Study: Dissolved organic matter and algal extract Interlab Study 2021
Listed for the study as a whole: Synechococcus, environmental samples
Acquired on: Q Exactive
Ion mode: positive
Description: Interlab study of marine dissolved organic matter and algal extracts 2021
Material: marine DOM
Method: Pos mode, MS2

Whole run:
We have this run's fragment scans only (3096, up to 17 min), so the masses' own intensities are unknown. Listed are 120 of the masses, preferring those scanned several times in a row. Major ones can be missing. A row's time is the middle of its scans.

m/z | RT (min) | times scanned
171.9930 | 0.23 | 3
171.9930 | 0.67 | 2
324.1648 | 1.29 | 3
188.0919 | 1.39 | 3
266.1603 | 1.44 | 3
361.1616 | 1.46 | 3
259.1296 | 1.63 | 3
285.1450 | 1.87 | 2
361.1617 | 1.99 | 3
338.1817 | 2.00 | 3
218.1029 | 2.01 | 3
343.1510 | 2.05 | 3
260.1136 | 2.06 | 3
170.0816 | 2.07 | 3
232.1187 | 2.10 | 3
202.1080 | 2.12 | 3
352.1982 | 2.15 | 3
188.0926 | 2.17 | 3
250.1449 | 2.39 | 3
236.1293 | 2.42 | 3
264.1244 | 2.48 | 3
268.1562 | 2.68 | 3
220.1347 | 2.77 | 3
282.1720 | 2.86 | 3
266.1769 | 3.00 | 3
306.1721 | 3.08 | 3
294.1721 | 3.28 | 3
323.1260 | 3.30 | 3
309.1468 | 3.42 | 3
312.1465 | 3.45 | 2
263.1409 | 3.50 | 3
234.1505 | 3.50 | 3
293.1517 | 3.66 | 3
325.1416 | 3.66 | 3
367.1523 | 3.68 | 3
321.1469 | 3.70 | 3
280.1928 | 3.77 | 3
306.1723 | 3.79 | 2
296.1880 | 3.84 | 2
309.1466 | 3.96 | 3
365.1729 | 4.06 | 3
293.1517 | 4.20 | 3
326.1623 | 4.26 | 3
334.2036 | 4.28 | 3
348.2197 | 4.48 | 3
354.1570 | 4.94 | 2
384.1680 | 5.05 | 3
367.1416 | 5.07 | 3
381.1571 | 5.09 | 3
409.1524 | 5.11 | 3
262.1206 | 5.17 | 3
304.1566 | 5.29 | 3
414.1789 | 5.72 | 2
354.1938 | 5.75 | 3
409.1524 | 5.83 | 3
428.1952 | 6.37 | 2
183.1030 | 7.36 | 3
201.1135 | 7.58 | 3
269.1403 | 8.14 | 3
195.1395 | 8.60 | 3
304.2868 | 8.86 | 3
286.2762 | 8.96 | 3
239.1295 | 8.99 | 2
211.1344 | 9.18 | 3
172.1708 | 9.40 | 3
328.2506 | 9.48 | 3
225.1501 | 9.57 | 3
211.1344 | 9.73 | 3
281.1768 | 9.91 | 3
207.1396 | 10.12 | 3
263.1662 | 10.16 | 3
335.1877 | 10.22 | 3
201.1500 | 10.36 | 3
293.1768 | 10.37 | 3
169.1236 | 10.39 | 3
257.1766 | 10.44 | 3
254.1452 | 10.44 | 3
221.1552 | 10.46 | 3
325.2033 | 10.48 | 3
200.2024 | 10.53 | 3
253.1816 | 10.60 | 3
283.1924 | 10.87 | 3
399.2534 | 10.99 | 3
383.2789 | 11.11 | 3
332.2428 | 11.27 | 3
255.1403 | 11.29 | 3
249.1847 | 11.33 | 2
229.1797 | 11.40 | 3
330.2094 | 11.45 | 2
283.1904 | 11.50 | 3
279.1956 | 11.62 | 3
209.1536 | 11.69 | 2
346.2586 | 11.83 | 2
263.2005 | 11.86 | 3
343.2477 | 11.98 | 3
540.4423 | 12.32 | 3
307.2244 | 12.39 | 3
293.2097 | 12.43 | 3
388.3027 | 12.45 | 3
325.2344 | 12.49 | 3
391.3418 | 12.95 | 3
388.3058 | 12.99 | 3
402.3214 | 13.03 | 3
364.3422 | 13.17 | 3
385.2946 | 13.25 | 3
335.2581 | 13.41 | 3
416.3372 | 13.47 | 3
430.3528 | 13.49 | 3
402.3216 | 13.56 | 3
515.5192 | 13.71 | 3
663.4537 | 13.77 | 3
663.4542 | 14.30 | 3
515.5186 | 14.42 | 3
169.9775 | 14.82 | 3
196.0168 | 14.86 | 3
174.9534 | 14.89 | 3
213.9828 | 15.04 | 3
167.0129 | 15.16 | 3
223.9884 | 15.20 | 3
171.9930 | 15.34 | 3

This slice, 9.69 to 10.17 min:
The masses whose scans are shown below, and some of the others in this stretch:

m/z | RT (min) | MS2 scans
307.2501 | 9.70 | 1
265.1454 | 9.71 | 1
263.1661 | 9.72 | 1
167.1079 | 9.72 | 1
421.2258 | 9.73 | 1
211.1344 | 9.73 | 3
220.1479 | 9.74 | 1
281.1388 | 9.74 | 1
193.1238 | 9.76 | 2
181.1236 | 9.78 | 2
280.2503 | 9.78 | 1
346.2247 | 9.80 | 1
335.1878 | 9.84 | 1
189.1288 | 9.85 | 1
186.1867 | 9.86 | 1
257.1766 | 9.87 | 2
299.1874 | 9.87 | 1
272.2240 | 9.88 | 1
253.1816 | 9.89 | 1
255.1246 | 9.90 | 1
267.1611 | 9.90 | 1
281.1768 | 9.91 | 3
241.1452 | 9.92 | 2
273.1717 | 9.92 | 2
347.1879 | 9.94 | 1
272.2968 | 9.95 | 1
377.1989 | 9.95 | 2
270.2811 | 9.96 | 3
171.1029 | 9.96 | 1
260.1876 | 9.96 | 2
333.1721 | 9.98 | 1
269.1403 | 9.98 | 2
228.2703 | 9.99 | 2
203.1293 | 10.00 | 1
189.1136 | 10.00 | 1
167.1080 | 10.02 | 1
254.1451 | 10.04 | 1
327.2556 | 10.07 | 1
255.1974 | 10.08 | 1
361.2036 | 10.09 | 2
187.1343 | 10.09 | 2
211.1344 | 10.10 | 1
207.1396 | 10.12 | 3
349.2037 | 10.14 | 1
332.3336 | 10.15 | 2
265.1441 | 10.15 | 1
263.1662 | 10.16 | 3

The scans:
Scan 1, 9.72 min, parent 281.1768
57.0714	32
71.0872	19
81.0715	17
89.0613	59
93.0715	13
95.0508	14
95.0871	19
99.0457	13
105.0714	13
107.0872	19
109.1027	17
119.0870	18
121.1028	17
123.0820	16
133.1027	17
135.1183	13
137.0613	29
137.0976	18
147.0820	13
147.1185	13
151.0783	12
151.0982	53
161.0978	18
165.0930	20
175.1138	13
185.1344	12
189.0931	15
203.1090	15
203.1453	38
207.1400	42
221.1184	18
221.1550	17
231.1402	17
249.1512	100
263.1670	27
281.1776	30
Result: Likely formula C16H24O4 ([M+H]+, ion C16H25O4+). (p = 0.95).
Peak formulas, by exact mass:
- m/z 57.0714 C4H9+
- m/z 71.0872 C5H11+
- m/z 81.0715 C6H9+
- m/z 93.0715 C7H9+
- m/z 95.0508 C6H7O+
- m/z 95.0871 C7H11+
- m/z 99.0457 C5H7O2+
- m/z 105.0714 C8H9+
- m/z 107.0872 C8H11+
- m/z 109.1027 C8H13+
- m/z 119.0870 C9H11+
- m/z 135.1183 C10H15+
- m/z 137.0613 C8H9O2+
- m/z 137.0976 C9H13O+
- m/z 147.0820 C10H11O+
- m/z 147.1185 C11H15+
- m/z 151.0982 C6H15O4+
- m/z 161.0978 C11H13O+
- m/z 165.0930 C10H13O2+
- m/z 175.1138 C12H15O+
- m/z 185.1344 C14H17+
- m/z 203.1090 C13H15O2+
- m/z 203.1453 C14H19O+ loss of C2H6O3
- m/z 207.1400 C13H19O2+ loss of C3H6O2
- m/z 221.1550 C14H21O2+ loss of C2H4O2
- m/z 231.1402 C15H19O2+
- m/z 249.1512 C15H21O3+ loss of CH4O
- m/z 263.1670 C16H23O3+ loss of H2O
- m/z 281.1776 C16H25O4+ precursor

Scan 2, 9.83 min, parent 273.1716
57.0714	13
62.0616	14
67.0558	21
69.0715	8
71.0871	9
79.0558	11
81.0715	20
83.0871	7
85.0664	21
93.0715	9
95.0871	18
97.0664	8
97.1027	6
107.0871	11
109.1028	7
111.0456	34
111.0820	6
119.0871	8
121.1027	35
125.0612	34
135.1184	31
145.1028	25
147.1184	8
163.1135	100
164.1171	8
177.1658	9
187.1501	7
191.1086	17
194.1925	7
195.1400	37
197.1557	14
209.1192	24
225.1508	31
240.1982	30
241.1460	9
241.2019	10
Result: Likely formula C14H24O5 ([M+H]+, ion C14H25O5+). (p = 0.93).
Peak formulas, by exact mass:
- m/z 57.0714 C4H9+
- m/z 67.0558 C5H7+
- m/z 69.0715 C5H9+
- m/z 71.0871 C5H11+
- m/z 79.0558 C6H7+
- m/z 81.0715 C6H9+
- m/z 83.0871 C6H11+
- m/z 85.0664 C5H9O+
- m/z 93.0715 C7H9+
- m/z 95.0871 C7H11+
- m/z 97.0664 C6H9O+
- m/z 97.1027 C7H13+
- m/z 107.0871 C8H11+
- m/z 109.1028 C8H13+
- m/z 111.0456 C6H7O2+
- m/z 111.0820 C7H11O+
- m/z 119.0871 C9H11+
- m/z 125.0612 C7H9O2+
- m/z 135.1184 C10H15+
- m/z 147.1184 C11H15+
- m/z 163.1135 C11H15O+
- m/z 177.1658 C13H21+ loss of CH4O5
- m/z 191.1086 C12H15O2+
- m/z 195.1400 C12H19O2+ loss of C2H6O3
- m/z 197.1557 C12H21O2+ loss of C2H4O3
- m/z 209.1192 C12H17O3+
- m/z 225.1508 C13H21O3+ loss of CH4O2
- m/z 241.1460 C13H21O4+ loss of CH4O

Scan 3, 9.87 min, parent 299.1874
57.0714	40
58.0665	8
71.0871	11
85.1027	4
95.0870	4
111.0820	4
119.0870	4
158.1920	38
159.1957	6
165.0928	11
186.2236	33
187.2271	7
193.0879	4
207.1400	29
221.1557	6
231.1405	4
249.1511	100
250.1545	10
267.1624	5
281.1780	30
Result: Likely formula C16H26O5 ([M+H]+, ion C16H27O5+). (p = 0.71).
Peak formulas, by exact mass:
- m/z 57.0714 C4H9+
- m/z 71.0871 C5H11+
- m/z 95.0870 C7H11+
- m/z 119.0870 C9H11+
- m/z 165.0928 C10H13O2+
- m/z 207.1400 C13H19O2+ loss of C3H8O3
- m/z 221.1557 C14H21O2+ loss of C2H6O3
- m/z 249.1511 C15H21O3+
- m/z 267.1624 C15H23O4+ loss of CH4O
- m/z 281.1780 C16H25O4+ loss of H2O

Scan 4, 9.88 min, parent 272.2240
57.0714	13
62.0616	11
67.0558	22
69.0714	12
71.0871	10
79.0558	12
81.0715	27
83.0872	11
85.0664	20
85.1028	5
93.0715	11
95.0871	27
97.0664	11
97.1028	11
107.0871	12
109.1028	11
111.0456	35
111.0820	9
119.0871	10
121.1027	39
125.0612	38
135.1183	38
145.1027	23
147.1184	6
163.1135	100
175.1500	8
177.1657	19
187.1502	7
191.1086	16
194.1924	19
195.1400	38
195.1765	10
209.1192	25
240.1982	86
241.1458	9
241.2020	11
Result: Composition C15H30NO3+; not identified further. (p = 1.00).
Peak formulas, by exact mass:
- m/z 57.0714 C4H9+
- m/z 62.0616 C2H8NO+
- m/z 67.0558 C5H7+
- m/z 69.0714 C5H9+
- m/z 71.0871 C5H11+
- m/z 79.0558 C6H7+
- m/z 81.0715 C6H9+
- m/z 83.0872 C6H11+
- m/z 85.0664 C5H9O+
- m/z 85.1028 C6H13+
- m/z 93.0715 C7H9+
- m/z 95.0871 C7H11+
- m/z 97.0664 C6H9O+
- m/z 97.1028 C7H13+
- m/z 107.0871 C8H11+
- m/z 109.1028 C8H13+
- m/z 111.0456 C6H7O2+
- m/z 111.0820 C7H11O+
- m/z 119.0871 C9H11+
- m/z 125.0612 C7H9O2+
- m/z 135.1183 C10H15+
- m/z 147.1184 C11H15+
- m/z 175.1500 C13H19+
- m/z 177.1657 C13H21+
- m/z 187.1502 C14H19+
- m/z 194.1924 C13H24N+ loss of C2H6O3
- m/z 195.1400 C12H19O2+
- m/z 195.1765 C13H23O+ loss of C2H7NO2
- m/z 240.1982 C14H26NO2+ loss of CH4O

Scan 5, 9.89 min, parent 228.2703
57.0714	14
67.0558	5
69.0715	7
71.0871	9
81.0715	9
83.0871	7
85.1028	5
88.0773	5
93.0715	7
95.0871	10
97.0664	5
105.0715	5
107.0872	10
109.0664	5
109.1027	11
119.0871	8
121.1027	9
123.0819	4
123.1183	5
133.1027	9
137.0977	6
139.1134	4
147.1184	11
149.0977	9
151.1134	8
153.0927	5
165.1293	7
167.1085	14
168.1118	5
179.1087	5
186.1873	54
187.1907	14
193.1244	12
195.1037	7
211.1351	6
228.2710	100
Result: Ion formula probably C15H34N+. Much of the strong signal is not assigned to this ion.

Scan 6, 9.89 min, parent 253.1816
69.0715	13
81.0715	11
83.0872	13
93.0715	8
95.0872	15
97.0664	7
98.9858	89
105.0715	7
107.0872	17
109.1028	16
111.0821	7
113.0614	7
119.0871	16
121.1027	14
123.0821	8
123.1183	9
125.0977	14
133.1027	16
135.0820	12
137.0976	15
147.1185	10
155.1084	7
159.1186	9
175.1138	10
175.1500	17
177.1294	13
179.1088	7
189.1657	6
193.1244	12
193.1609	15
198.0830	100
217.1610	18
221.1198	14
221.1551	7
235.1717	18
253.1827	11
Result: Composition C15H25O3+; not identified further. (p = 1.00).
Peak formulas, by exact mass:
- m/z 69.0715 C5H9+
- m/z 81.0715 C6H9+
- m/z 83.0872 C6H11+
- m/z 93.0715 C7H9+
- m/z 95.0872 C7H11+
- m/z 97.0664 C6H9O+
- m/z 105.0715 C8H9+
- m/z 107.0872 C8H11+
- m/z 109.1028 C8H13+
- m/z 111.0821 C7H11O+
- m/z 113.0614 C6H9O2+
- m/z 119.0871 C9H11+
- m/z 123.1183 C9H15+
- m/z 125.0977 C8H13O+
- m/z 137.0976 C9H13O+
- m/z 147.1185 C11H15+
- m/z 155.1084 C9H15O2+ loss of C6H10O
- m/z 159.1186 C12H15+
- m/z 175.1138 C12H15O+
- m/z 175.1500 C13H19+ loss of C2H6O3
- m/z 177.1294 C12H17O+ loss of C3H8O2
- m/z 179.1088 C11H15O2+ loss of C4H10O
- m/z 189.1657 C14H21+ loss of CH2O2 + H2O
- m/z 193.1244 C12H17O2+ loss of C3H8O
- m/z 193.1609 C13H21O+ loss of C2H4O2
- m/z 217.1610 C15H21O+ loss of 2 H2O
- m/z 221.1551 C14H21O2+ loss of CH4O
- m/z 235.1717 C15H23O2+ loss of H2O
- m/z 253.1827 C15H25O3+ precursor

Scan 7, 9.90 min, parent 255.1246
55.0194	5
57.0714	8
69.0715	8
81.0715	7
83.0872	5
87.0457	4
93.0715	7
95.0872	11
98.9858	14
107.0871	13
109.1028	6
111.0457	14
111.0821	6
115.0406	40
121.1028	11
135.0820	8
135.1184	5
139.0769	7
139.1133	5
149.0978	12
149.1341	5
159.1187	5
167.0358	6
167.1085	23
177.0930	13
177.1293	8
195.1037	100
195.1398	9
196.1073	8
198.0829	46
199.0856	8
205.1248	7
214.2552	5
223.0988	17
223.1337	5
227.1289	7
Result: Likely formula C13H18O5 ([M+H]+, ion C13H19O5+). (p = 0.81).
Peak formulas, by exact mass:
- m/z 55.0194 C3H3O+
- m/z 57.0714 C4H9+
- m/z 69.0715 C5H9+
- m/z 81.0715 C6H9+
- m/z 83.0872 C6H11+
- m/z 87.0457 C4H7O2+
- m/z 93.0715 C7H9+
- m/z 95.0872 C7H11+
- m/z 107.0871 C8H11+
- m/z 109.1028 C8H13+
- m/z 111.0457 C6H7O2+
- m/z 111.0821 C7H11O+
- m/z 115.0406 C5H7O3+
- m/z 135.1184 C10H15+
- m/z 139.0769 C8H11O2+
- m/z 139.1133 C9H15O+
- m/z 149.0978 C10H13O+
- m/z 149.1341 C11H17+
- m/z 159.1187 C12H15+ loss of CH4O5
- m/z 167.0358 C8H7O4+ loss of C5H12O
- m/z 167.1085 C10H15O2+ loss of C3H4O3
- m/z 177.0930 C11H13O2+ loss of C2H6O3
- m/z 177.1293 C12H17O+ loss of CH2O4
- m/z 195.1037 C11H15O3+ loss of C2H4O2
- m/z 223.0988 C12H15O4+ loss of CH4O

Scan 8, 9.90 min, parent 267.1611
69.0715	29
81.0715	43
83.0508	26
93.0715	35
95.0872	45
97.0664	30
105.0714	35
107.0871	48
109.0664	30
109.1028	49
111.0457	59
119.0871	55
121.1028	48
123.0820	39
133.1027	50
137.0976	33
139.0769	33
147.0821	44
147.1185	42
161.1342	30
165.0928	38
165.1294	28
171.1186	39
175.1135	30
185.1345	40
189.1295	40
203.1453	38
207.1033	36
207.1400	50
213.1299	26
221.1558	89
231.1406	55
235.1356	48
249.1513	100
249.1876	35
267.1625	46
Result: Composition C15H23O4+; not identified further. (p = 0.99).
Peak formulas, by exact mass:
- m/z 69.0715 C5H9+
- m/z 81.0715 C6H9+
- m/z 83.0508 C5H7O+
- m/z 93.0715 C7H9+
- m/z 95.0872 C7H11+
- m/z 97.0664 C6H9O+
- m/z 105.0714 C8H9+
- m/z 107.0871 C8H11+
- m/z 109.0664 C7H9O+
- m/z 109.1028 C8H13+
- m/z 111.0457 C6H7O2+
- m/z 119.0871 C9H11+
- m/z 137.0976 C9H13O+
- m/z 139.0769 C8H11O2+
- m/z 147.0821 C10H11O+
- m/z 147.1185 C11H15+
- m/z 161.1342 C12H17+
- m/z 165.0928 C10H13O2+
- m/z 165.1294 C11H17O+
- m/z 171.1186 C13H15+
- m/z 175.1135 C12H15O+ loss of C3H8O3
- m/z 185.1345 C14H17+
- m/z 189.1295 C13H17O+ loss of C2H6O3
- m/z 203.1453 C14H19O+ loss of CH2O2 + H2O
- m/z 207.1033 C12H15O3+ loss of C3H8O
- m/z 207.1400 C13H19O2+ loss of C2H4O2
- m/z 213.1299 C15H17O+ loss of 3 H2O
- m/z 221.1558 C14H21O2+ loss of CH2O2
- m/z 231.1406 C15H19O2+ loss of 2 H2O
- m/z 235.1356 C14H19O3+ loss of CH4O
- m/z 249.1513 C15H21O3+ loss of H2O
- m/z 267.1625 C15H23O4+ precursor

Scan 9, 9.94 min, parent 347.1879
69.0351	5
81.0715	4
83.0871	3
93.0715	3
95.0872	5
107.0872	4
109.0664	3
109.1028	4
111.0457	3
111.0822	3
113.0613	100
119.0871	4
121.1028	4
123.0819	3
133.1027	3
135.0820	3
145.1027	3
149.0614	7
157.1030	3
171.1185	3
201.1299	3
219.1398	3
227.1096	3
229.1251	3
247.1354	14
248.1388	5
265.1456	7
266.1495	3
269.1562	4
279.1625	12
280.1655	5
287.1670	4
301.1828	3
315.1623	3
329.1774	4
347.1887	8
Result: Composition C20H27O5+; not identified further. (p = 1.00).
Peak formulas, by exact mass:
- m/z 69.0351 C4H5O+
- m/z 95.0872 C7H11+
- m/z 107.0872 C8H11+
- m/z 113.0613 C6H9O2+
- m/z 149.0614 C9H9O2+
- m/z 247.1354 C15H19O3+
- m/z 265.1456 C15H21O4+ loss of C5H6O
- m/z 279.1625 C16H23O4+ loss of C4H4O
- m/z 287.1670 C18H23O3+ loss of C2H4O2
- m/z 329.1774 C20H25O4+ loss of H2O
- m/z 347.1887 C20H27O5+ precursor

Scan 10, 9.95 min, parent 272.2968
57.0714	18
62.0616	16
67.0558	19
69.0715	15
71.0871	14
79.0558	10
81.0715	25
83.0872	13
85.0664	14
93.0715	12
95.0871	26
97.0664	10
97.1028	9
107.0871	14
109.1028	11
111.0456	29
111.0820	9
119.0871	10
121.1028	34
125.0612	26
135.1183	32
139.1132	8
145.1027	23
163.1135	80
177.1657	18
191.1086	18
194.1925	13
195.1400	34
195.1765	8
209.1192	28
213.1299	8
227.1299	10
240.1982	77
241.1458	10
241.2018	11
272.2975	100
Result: Small ions: 71.0871 C5H11+, 69.0715 C5H9+. Formula: undetermined. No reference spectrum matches.

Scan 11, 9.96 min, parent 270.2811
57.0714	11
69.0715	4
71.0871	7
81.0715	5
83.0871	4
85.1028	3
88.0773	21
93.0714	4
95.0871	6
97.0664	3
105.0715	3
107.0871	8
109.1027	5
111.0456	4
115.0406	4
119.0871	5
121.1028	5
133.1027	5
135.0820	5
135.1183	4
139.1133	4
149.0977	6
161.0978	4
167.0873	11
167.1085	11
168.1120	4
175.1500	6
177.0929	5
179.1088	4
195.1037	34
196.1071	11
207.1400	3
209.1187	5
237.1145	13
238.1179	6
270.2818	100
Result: Ion formula probably C17H36NO+.

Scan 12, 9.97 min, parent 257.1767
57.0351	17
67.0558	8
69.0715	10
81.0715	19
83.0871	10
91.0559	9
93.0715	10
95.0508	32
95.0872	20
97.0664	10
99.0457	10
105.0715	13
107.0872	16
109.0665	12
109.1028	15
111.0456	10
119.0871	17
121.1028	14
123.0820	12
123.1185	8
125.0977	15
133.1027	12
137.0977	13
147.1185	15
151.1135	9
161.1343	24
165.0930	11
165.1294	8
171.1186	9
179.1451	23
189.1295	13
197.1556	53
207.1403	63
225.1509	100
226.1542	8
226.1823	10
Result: Likely formula C14H24O4 ([M+H]+, ion C14H25O4+). (p = 0.97).
Peak formulas, by exact mass:
- m/z 57.0351 C3H5O+
- m/z 67.0558 C5H7+
- m/z 69.0715 C5H9+
- m/z 81.0715 C6H9+
- m/z 83.0871 C6H11+
- m/z 91.0559 C7H7+
- m/z 93.0715 C7H9+
- m/z 95.0508 C6H7O+
- m/z 95.0872 C7H11+
- m/z 97.0664 C6H9O+
- m/z 99.0457 C5H7O2+
- m/z 105.0715 C8H9+
- m/z 107.0872 C8H11+
- m/z 109.0665 C7H9O+
- m/z 109.1028 C8H13+
- m/z 111.0456 C6H7O2+
- m/z 119.0871 C9H11+
- m/z 123.1185 C9H15+
- m/z 125.0977 C8H13O+
- m/z 137.0977 C9H13O+
- m/z 147.1185 C11H15+
- m/z 151.1135 C10H15O+
- m/z 161.1343 C12H17+
- m/z 165.1294 C11H17O+ loss of C3H8O3
- m/z 171.1186 C13H15+
- m/z 179.1451 C12H19O+ loss of C2H6O3
- m/z 189.1295 C13H17O+
- m/z 197.1556 C12H21O2+ loss of C2H4O2
- m/z 207.1403 C13H19O2+
- m/z 225.1509 C13H21O3+ loss of CH4O

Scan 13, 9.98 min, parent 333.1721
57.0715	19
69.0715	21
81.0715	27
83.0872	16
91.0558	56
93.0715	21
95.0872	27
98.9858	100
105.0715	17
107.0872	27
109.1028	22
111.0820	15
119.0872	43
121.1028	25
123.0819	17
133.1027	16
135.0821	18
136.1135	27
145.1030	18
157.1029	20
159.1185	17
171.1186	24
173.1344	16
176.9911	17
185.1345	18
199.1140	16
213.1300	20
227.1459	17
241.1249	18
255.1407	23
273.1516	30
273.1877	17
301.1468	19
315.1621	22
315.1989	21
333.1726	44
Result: Ion formula probably C19H25O5+. Another ion of the same compound would help confirm this. (p = 0.68).
Peak formulas, by exact mass:
- m/z 57.0715 C4H9+
- m/z 69.0715 C5H9+
- m/z 81.0715 C6H9+
- m/z 83.0872 C6H11+
- m/z 91.0558 C7H7+
- m/z 93.0715 C7H9+
- m/z 95.0872 C7H11+
- m/z 105.0715 C8H9+
- m/z 107.0872 C8H11+
- m/z 109.1028 C8H13+
- m/z 111.0820 C7H11O+
- m/z 119.0872 C9H11+
- m/z 157.1029 C12H13+
- m/z 159.1185 C12H15+
- m/z 171.1186 C13H15+
- m/z 173.1344 C13H17+
- m/z 185.1345 C14H17+
- m/z 199.1140 C14H15O+
- m/z 213.1300 C15H17O+
- m/z 227.1459 C16H19O+
- m/z 241.1249 C16H17O2+ loss of C3H8O3
- m/z 255.1407 C17H19O2+ loss of C2H6O3
- m/z 273.1516 C17H21O3+ loss of C2H4O2
- m/z 301.1468 C18H21O4+ loss of CH4O
- m/z 315.1621 C19H23O4+ loss of H2O
- m/z 333.1726 C19H25O5+ precursor

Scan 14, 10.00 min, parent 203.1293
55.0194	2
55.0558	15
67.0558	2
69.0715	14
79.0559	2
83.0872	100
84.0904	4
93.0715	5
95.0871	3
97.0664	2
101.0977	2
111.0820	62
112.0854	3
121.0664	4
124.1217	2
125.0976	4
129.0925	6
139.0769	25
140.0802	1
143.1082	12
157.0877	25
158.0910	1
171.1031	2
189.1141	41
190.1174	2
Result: [M+H]+ of C10H18O4; best candidate, uncertain: 8-ethoxy-8-oxooctanoic acid, CCOC(=O)CCCCCCC(=O)O. (p = 0.66). Likely class: Fatty Acyls.
Peak formulas, by exact mass:
- m/z 55.0558 C4H7+
- m/z 69.0715 C5H9+
- m/z 83.0872 C6H11+
- m/z 93.0715 C7H9+
- m/z 111.0820 C7H11O+ loss of C3H8O3
- m/z 129.0925 C7H13O2+ loss of C3H6O2
- m/z 139.0769 C8H11O2+
- m/z 143.1082 C8H15O2+ loss of C2H4O2
- m/z 157.0877 C8H13O3+ loss of C2H6O
- m/z 189.1141 C9H17O4+ loss of CH2
Possible structures for C10H18O4 [M+H]+ (probability):
- 66% 8-ethoxy-8-oxooctanoic acid, CCOC(=O)CCCCCCC(=O)O
- 4% Sebacic acid, O=C(O)CCCCCCCCC(=O)O
- 30% none of these

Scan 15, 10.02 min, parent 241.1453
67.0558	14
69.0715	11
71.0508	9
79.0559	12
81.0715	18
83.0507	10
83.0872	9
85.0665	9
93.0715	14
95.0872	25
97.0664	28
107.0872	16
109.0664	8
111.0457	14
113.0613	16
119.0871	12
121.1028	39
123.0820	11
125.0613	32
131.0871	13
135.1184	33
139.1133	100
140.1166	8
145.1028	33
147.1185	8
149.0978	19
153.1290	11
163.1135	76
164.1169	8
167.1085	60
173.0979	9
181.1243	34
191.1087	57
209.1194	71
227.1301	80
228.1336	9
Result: Composition C13H21O4+; not identified further. (p = 1.00).
Peak formulas, by exact mass:
- m/z 67.0558 C5H7+
- m/z 69.0715 C5H9+
- m/z 71.0508 C4H7O+
- m/z 79.0559 C6H7+
- m/z 81.0715 C6H9+
- m/z 83.0507 C5H7O+
- m/z 83.0872 C6H11+
- m/z 85.0665 C5H9O+
- m/z 93.0715 C7H9+
- m/z 95.0872 C7H11+
- m/z 97.0664 C6H9O+
- m/z 107.0872 C8H11+
- m/z 109.0664 C7H9O+
- m/z 111.0457 C6H7O2+
- m/z 113.0613 C6H9O2+
- m/z 119.0871 C9H11+
- m/z 125.0613 C7H9O2+
- m/z 131.0871 C10H11+
- m/z 135.1184 C10H15+
- m/z 139.1133 C9H15O+
- m/z 147.1185 C11H15+ loss of C2H6O4
- m/z 149.0978 C10H13O+ loss of C3H8O3
- m/z 153.1290 C10H17O+ loss of C3H4O3
- m/z 163.1135 C11H15O+ loss of C2H6O3
- m/z 167.1085 C10H15O2+ loss of C3H6O2
- m/z 173.0979 C12H13O+
- m/z 181.1243 C11H17O2+ loss of C2H4O2
- m/z 191.1087 C12H15O2+
- m/z 209.1194 C12H17O3+ loss of CH4O
- m/z 227.1301 C12H19O4+ loss of CH2

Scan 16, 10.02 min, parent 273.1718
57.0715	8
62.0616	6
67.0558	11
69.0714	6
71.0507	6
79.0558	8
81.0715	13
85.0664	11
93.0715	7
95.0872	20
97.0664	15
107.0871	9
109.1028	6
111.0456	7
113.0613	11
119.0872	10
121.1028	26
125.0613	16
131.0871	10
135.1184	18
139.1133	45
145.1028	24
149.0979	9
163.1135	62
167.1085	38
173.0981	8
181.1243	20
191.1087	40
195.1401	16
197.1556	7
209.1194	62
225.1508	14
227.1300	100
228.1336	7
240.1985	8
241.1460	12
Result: Likely formula C14H24O5 ([M+H]+, ion C14H25O5+). (p = 0.99).
Peak formulas, by exact mass:
- m/z 57.0715 C4H9+
- m/z 67.0558 C5H7+
- m/z 69.0714 C5H9+
- m/z 71.0507 C4H7O+
- m/z 79.0558 C6H7+
- m/z 81.0715 C6H9+
- m/z 85.0664 C5H9O+
- m/z 93.0715 C7H9+
- m/z 95.0872 C7H11+
- m/z 97.0664 C6H9O+
- m/z 107.0871 C8H11+
- m/z 109.1028 C8H13+
- m/z 111.0456 C6H7O2+
- m/z 113.0613 C6H9O2+
- m/z 119.0872 C9H11+
- m/z 125.0613 C7H9O2+
- m/z 131.0871 C10H11+
- m/z 135.1184 C10H15+
- m/z 139.1133 C9H15O+
- m/z 149.0979 C10H13O+
- m/z 163.1135 C11H15O+
- m/z 167.1085 C10H15O2+
- m/z 173.0981 C12H13O+
- m/z 181.1243 C11H17O2+ loss of C3H8O3
- m/z 191.1087 C12H15O2+
- m/z 195.1401 C12H19O2+ loss of C2H6O3
- m/z 197.1556 C12H21O2+ loss of C2H4O3
- m/z 209.1194 C12H17O3+
- m/z 225.1508 C13H21O3+ loss of CH4O2
- m/z 227.1300 C12H19O4+ loss of C2H6O
- m/z 241.1460 C13H21O4+ loss of CH4O

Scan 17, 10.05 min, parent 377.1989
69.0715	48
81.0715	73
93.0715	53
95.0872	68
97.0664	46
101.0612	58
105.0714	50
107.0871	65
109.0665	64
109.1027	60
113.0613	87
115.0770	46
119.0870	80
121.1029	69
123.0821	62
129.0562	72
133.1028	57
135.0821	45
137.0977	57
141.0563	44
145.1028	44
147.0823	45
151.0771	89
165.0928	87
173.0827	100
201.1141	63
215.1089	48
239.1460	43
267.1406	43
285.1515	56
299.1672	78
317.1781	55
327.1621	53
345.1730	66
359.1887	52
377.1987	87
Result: Composition C21H29O6+; not identified further. (p = 1.00).
Peak formulas, by exact mass:
- m/z 69.0715 C5H9+
- m/z 81.0715 C6H9+
- m/z 93.0715 C7H9+
- m/z 95.0872 C7H11+
- m/z 97.0664 C6H9O+
- m/z 101.0612 C5H9O2+
- m/z 105.0714 C8H9+
- m/z 107.0871 C8H11+
- m/z 109.0665 C7H9O+
- m/z 109.1027 C8H13+
- m/z 113.0613 C6H9O2+
- m/z 115.0770 C6H11O2+
- m/z 119.0870 C9H11+
- m/z 129.0562 C6H9O3+
- m/z 137.0977 C9H13O+
- m/z 141.0563 C7H9O3+
- m/z 147.0823 C10H11O+
- m/z 151.0771 C9H11O2+
- m/z 165.0928 C10H13O2+
- m/z 173.0827 C8H13O4+
- m/z 201.1141 C10H17O4+
- m/z 215.1089 C14H15O2+
- m/z 239.1460 C17H19O+
- m/z 267.1406 C18H19O2+
- m/z 285.1515 C18H21O3+ loss of C3H8O3
- m/z 299.1672 C19H23O3+ loss of C2H6O3
- m/z 317.1781 C19H25O4+ loss of C2H4O2
- m/z 327.1621 C20H23O4+
- m/z 345.1730 C20H25O5+ loss of CH4O
- m/z 359.1887 C21H27O5+ loss of H2O
- m/z 377.1987 C21H29O6+ precursor

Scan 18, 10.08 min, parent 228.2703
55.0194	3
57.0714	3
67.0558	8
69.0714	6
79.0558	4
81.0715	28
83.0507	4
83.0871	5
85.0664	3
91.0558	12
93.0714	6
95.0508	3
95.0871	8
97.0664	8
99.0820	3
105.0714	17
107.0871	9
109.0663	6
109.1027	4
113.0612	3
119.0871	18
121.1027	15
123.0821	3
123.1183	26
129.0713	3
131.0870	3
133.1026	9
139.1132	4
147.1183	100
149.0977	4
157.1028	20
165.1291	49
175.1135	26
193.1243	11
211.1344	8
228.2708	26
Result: Ion formula probably C15H34N+. The call may need more than this one scan. Much of the strong signal is not assigned to this ion.

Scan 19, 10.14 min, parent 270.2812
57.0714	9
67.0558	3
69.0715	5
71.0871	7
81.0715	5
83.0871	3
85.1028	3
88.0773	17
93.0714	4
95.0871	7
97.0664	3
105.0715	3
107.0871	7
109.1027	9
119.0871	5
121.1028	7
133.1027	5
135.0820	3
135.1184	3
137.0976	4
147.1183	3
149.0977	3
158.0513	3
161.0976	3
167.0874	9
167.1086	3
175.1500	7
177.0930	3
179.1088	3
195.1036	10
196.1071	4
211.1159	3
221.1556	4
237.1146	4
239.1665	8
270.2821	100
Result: Ion formula probably C17H36NO+.

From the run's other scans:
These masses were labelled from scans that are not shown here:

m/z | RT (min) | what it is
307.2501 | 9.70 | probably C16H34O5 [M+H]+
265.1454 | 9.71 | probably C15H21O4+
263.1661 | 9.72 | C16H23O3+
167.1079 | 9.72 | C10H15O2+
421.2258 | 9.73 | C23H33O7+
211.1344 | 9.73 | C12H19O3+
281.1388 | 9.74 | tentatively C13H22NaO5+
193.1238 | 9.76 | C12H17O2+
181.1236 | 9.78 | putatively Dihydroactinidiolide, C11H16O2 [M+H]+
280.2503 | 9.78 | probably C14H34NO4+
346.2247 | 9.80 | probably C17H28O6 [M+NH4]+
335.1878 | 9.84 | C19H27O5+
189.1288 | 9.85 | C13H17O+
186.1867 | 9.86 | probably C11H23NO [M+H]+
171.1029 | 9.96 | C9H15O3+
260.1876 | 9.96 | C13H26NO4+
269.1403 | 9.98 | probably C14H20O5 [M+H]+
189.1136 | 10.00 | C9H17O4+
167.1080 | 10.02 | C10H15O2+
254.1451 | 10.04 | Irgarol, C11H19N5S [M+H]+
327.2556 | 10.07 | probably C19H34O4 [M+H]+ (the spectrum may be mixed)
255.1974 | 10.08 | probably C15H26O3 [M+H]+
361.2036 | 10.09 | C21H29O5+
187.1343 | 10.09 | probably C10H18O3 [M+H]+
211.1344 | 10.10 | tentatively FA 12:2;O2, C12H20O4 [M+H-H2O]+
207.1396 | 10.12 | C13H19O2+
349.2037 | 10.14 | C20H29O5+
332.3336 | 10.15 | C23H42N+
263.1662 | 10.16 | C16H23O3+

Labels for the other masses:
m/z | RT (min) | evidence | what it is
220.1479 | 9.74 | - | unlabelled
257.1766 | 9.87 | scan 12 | probably C14H24O4 [M+H]+
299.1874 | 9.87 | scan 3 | probably C16H26O5 [M+H]+
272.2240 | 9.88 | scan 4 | C15H30NO3+
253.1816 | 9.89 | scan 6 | C15H25O3+
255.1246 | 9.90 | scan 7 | probably C13H18O5 [M+H]+
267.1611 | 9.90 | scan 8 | C15H23O4+
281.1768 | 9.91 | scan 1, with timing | probably [M+H-H2O]+ of the molecule that gives 299.1874 (C16H26O5)
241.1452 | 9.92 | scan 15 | C13H21O4+
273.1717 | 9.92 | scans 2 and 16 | probably C14H24O5 [M+H]+
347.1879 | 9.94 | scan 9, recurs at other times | C20H27O5+ (perhaps background, or a peak's tail)
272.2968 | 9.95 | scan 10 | unlabelled
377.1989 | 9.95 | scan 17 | C21H29O6+
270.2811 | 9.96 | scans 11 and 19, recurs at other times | tentatively C17H36NO+ (perhaps background, or a peak's tail)
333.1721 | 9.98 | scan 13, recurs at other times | tentatively C19H25O5+ (perhaps background, or a peak's tail)
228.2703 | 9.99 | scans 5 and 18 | tentatively C15H34N+ (the spectrum may be mixed)
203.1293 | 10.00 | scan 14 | tentatively 8-ethoxy-8-oxooctanoic acid, C10H18O4 [M+H]+
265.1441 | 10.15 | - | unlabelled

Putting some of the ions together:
- At 9.87 min, 2 masses probably come from one molecule, C16H26O5: 299.1874 [M+H]+ and 281.1768 [M+H-H2O]+.